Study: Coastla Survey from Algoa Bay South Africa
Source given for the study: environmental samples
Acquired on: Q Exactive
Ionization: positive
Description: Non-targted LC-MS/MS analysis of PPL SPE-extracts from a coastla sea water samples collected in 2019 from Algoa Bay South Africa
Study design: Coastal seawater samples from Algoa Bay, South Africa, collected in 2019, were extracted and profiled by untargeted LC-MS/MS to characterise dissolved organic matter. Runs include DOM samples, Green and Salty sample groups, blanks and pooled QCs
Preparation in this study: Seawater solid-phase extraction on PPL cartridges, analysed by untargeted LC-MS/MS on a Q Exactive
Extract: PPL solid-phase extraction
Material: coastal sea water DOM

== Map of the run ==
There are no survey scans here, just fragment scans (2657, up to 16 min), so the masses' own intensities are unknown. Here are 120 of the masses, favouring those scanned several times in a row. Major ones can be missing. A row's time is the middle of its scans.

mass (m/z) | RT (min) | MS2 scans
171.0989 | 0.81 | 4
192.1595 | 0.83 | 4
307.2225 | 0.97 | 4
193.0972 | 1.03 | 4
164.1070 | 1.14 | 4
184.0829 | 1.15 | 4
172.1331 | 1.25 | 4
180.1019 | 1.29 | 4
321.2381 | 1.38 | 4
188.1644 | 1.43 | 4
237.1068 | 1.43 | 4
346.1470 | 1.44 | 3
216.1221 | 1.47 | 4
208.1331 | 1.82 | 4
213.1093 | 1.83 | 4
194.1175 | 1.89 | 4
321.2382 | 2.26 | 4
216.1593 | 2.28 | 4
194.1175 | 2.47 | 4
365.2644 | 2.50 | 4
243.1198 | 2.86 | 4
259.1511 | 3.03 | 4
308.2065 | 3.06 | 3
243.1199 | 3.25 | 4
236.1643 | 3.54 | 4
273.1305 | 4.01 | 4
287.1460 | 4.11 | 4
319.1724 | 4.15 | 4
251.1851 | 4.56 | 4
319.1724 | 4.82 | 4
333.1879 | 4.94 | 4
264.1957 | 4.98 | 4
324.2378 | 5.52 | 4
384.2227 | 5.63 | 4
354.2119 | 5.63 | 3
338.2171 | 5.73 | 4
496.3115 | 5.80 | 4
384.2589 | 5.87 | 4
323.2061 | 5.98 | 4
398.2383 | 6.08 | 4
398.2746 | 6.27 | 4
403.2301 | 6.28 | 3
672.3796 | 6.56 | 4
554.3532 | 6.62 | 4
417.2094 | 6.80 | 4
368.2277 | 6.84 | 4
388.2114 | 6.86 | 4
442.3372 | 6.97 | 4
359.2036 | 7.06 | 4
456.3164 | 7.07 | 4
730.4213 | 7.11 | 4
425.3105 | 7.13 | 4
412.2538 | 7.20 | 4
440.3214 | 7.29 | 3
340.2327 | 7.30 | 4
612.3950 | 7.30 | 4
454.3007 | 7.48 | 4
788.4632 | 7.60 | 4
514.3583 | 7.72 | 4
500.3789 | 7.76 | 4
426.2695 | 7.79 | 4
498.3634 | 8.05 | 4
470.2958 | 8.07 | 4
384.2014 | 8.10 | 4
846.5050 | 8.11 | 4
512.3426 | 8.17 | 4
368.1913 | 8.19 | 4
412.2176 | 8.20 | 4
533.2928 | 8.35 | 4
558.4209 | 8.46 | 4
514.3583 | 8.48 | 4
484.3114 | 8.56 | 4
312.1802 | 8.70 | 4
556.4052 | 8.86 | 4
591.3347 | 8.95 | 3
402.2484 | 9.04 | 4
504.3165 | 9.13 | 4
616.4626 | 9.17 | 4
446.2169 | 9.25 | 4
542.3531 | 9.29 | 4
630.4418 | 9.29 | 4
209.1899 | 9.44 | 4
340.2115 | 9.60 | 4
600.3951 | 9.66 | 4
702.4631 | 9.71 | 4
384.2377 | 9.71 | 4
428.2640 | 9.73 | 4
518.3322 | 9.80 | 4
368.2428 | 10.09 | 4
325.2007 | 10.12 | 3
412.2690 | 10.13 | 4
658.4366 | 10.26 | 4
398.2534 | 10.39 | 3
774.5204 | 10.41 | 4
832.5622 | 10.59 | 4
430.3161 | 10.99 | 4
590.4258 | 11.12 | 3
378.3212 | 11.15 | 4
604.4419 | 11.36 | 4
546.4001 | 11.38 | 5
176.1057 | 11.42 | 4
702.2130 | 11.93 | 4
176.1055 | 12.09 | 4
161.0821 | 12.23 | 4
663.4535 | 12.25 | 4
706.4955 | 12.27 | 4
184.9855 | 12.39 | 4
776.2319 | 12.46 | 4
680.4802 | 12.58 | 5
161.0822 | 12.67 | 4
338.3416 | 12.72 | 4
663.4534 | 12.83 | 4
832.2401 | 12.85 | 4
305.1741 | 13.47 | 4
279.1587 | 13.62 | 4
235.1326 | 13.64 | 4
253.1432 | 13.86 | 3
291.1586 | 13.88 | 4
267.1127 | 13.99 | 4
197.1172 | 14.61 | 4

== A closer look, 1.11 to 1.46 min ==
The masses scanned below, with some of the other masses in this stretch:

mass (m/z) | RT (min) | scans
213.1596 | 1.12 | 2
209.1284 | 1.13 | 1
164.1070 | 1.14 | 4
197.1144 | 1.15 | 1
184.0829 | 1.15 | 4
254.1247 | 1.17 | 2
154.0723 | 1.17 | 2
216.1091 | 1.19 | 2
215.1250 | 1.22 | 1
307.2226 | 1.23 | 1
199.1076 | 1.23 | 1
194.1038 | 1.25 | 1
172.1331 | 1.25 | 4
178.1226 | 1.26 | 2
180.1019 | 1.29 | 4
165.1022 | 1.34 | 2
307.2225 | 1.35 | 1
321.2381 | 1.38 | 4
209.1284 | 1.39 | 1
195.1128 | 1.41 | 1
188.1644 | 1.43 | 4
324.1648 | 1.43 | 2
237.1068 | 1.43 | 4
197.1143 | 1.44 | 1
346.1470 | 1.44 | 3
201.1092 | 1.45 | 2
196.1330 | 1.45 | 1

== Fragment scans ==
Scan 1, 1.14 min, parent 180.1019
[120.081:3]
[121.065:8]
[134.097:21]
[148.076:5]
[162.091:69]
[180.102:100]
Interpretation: Likely formula C10H13NO2 ([M+H]+, ion C10H14NO2+). Estimated probability 0.91.
Structure candidates for C10H13NO2 [M+H]+, most likely first: fusaric acid, CCCCc1ccc(C(=O)O)nc1 0.10 | 3-(5-ethyl-2-pyridinyl)propanoic acid, CCc1ccc(CCC(=O)O)nc1 0.04 | not listed 0.86

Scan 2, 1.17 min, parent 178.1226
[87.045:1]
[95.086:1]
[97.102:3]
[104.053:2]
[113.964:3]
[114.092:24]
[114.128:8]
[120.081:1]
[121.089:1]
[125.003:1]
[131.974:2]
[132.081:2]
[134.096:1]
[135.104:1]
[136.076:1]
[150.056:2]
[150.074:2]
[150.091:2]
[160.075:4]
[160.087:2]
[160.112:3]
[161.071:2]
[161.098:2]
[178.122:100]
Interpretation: Ion formula C11H16NO+; adduct and structure open. Estimated probability 1.00.

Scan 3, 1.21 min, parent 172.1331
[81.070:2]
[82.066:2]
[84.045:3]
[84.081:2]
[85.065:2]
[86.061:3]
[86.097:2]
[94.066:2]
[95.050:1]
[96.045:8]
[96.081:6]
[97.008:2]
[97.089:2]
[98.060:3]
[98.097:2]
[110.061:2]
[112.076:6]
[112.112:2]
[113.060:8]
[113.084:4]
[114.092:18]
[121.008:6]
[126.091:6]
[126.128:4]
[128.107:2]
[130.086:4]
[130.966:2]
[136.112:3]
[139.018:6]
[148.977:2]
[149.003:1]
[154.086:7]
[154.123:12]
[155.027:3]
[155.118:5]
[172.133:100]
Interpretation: Likely formula C9H17NO2 ([M+H]+, ion C9H18NO2+). Estimated probability 0.82.

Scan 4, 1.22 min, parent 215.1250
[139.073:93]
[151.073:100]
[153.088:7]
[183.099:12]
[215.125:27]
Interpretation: Losses from the precursor: CH4O to 183.099. Tentatively 2-N,4-N-bis(methoxymethyl)-1,3,5-triazine-2,4,6-triamine, COCNc1nc(N)nc(NCOC)n1 or a related isomer (C7H14N6O2, [M+H]+). Estimated probability 0.51.

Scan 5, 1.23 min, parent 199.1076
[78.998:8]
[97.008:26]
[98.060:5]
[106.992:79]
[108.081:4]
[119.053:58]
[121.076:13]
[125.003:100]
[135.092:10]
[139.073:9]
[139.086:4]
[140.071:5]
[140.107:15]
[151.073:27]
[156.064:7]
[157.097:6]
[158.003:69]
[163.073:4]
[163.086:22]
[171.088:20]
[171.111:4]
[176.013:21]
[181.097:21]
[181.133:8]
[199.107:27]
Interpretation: Losses from the precursor: H2O to 181.097, 2 H2O to 163.086. Best ion formula, uncertain: C9H15N2O3+. Much of the strong signal is not assigned to this ion.

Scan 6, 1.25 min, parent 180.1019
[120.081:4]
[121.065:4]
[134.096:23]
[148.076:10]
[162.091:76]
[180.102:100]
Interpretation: Likely formula C10H13NO2 ([M+H]+, ion C10H14NO2+). Estimated probability 0.93.
Structure candidates for C10H13NO2 [M+H]+, most likely first: fusaric acid, CCCCc1ccc(C(=O)O)nc1 0.10 | 3-(5-ethyl-2-pyridinyl)propanoic acid, CCc1ccc(CCC(=O)O)nc1 0.04 | not listed 0.86

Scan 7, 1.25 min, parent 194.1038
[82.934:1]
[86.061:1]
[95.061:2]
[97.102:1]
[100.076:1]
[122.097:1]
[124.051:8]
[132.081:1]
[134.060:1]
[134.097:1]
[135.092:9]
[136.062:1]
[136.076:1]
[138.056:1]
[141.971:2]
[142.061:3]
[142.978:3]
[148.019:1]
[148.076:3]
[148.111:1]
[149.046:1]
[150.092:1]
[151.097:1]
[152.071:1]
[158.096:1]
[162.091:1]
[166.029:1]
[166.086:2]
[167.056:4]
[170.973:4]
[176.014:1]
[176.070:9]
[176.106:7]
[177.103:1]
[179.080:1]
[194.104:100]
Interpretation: Losses from the precursor: HNCO to 151.097, C2H7N to 149.046. Best ion formula, uncertain: C8H12N5O+. This scan alone may not settle the call.

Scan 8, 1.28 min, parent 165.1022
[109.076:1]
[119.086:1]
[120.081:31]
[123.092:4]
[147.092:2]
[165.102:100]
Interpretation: Likely formula C9H12N2O ([M+H]+, ion C9H13N2O+). Estimated probability 0.77.
Structure candidates for C9H12N2O [M+H]+, most likely first: NC(=O)C(N)Cc1ccccc1 0.36 | not listed 0.64

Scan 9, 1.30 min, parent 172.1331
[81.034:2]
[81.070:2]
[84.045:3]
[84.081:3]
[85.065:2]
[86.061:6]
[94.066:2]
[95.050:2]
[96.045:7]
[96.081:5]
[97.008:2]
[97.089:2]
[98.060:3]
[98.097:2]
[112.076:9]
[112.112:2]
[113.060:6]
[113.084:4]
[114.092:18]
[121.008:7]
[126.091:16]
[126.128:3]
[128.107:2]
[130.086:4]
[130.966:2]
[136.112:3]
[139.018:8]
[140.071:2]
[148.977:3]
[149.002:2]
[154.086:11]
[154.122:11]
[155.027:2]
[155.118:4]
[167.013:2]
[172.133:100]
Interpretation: Likely formula C9H17NO2 ([M+H]+, ion C9H18NO2+). Estimated probability 0.82.

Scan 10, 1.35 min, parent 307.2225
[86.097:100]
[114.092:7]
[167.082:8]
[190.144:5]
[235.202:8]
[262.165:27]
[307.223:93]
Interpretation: Losses from the precursor: C2H7N to 262.165. Best ion formula, uncertain: C14H31N2O5+. Estimated probability 0.50.

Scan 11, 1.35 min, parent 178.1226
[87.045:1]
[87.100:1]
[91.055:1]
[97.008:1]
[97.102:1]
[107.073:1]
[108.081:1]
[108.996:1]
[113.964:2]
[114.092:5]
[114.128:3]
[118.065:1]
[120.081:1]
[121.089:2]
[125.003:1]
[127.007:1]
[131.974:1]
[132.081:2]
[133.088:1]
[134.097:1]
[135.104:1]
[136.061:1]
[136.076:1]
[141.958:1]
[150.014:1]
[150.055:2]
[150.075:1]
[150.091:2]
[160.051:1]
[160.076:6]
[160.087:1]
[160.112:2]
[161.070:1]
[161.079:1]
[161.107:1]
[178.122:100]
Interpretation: Losses from the precursor: H2O to 160.112, C2H4 to 150.091, C3H6 to 136.076, C2H6O to 132.081. Ion formula C11H16NO+; adduct and structure open.

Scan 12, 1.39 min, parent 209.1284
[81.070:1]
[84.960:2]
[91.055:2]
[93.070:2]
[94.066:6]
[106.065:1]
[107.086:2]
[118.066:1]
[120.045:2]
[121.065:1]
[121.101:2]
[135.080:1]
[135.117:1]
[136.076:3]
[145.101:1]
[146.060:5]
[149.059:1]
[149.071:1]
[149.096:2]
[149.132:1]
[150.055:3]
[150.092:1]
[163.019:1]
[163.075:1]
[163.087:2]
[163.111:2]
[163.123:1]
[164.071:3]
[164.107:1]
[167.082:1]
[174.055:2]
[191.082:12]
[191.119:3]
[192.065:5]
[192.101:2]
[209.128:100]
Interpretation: Losses from the precursor: NH3 to 192.101, H2O to 191.119, C2H7N to 164.071, C3H9N to 150.055. Ion formula C11H17N2O2+; adduct and structure open. Estimated probability 0.99.

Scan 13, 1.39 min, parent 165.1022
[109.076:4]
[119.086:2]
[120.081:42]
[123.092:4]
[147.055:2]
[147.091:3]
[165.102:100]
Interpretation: Likely formula C9H12N2O ([M+H]+, ion C9H13N2O+). Estimated probability 0.77.
Structure candidates for C9H12N2O [M+H]+, most likely first: NC(=O)C(N)Cc1ccccc1 0.36 | not listed 0.64

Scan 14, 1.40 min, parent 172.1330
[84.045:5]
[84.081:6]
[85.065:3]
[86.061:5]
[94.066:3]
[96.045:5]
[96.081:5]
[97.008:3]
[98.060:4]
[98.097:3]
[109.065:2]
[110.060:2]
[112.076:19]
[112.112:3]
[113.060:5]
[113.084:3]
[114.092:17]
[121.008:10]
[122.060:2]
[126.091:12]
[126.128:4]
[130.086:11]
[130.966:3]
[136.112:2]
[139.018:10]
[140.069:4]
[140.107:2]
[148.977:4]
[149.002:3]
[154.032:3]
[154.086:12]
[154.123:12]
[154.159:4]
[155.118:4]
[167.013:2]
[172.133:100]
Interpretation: Losses from the precursor: H2O to 154.123, C3H6 to 130.086, C2H6O to 126.091, C3H9N to 113.060. Likely formula C9H17NO2 ([M+H]+, ion C9H18NO2+). Estimated probability 0.82.

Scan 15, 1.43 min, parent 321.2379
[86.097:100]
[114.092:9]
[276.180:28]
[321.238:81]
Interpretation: Losses from the precursor: C2H7N to 276.180. Best ion formula, uncertain: C15H33N2O5+. Estimated probability 0.74.

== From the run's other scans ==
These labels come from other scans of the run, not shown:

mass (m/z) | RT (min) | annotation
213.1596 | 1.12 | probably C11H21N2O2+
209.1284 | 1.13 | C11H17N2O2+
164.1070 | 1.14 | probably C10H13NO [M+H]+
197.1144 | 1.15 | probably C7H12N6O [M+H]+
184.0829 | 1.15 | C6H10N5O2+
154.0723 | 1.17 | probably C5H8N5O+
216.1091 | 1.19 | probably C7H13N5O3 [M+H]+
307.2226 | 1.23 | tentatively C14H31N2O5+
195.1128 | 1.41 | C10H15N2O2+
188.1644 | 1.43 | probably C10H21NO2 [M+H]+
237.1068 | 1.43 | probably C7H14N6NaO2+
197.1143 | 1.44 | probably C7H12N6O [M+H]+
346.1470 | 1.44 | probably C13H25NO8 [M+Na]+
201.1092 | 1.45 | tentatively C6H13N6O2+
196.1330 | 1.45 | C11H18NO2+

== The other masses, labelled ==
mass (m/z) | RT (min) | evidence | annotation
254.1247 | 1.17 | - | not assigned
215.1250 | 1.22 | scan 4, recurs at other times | tentatively 2-N,4-N-bis(methoxymethyl)-1,3,5-triazine-2,4,6-triamine or an isomer, C7H14N6O2 [M+H]+, usually a lab contaminant (perhaps background, or a peak's tail)
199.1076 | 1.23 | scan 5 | tentatively C9H15N2O3+ (the spectrum may be mixed)
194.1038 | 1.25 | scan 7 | tentatively C8H12N5O+
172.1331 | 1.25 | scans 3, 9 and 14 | probably C9H17NO2 [M+H]+
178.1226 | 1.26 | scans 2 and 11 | C11H16NO+
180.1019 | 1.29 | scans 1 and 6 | probably C10H13NO2 [M+H]+
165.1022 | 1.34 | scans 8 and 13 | probably C9H12N2O [M+H]+
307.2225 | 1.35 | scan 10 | tentatively C14H31N2O5+
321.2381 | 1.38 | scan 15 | tentatively C15H33N2O5+
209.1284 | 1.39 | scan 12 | C11H17N2O2+
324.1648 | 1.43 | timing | probably [M+H]+ of the molecule that gives 346.1470 (C13H25NO8)

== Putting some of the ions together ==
- At 1.44 min, 2 masses probably come from one molecule, C13H25NO8: 346.1470 [M+Na]+ and 324.1648 [M+H]+.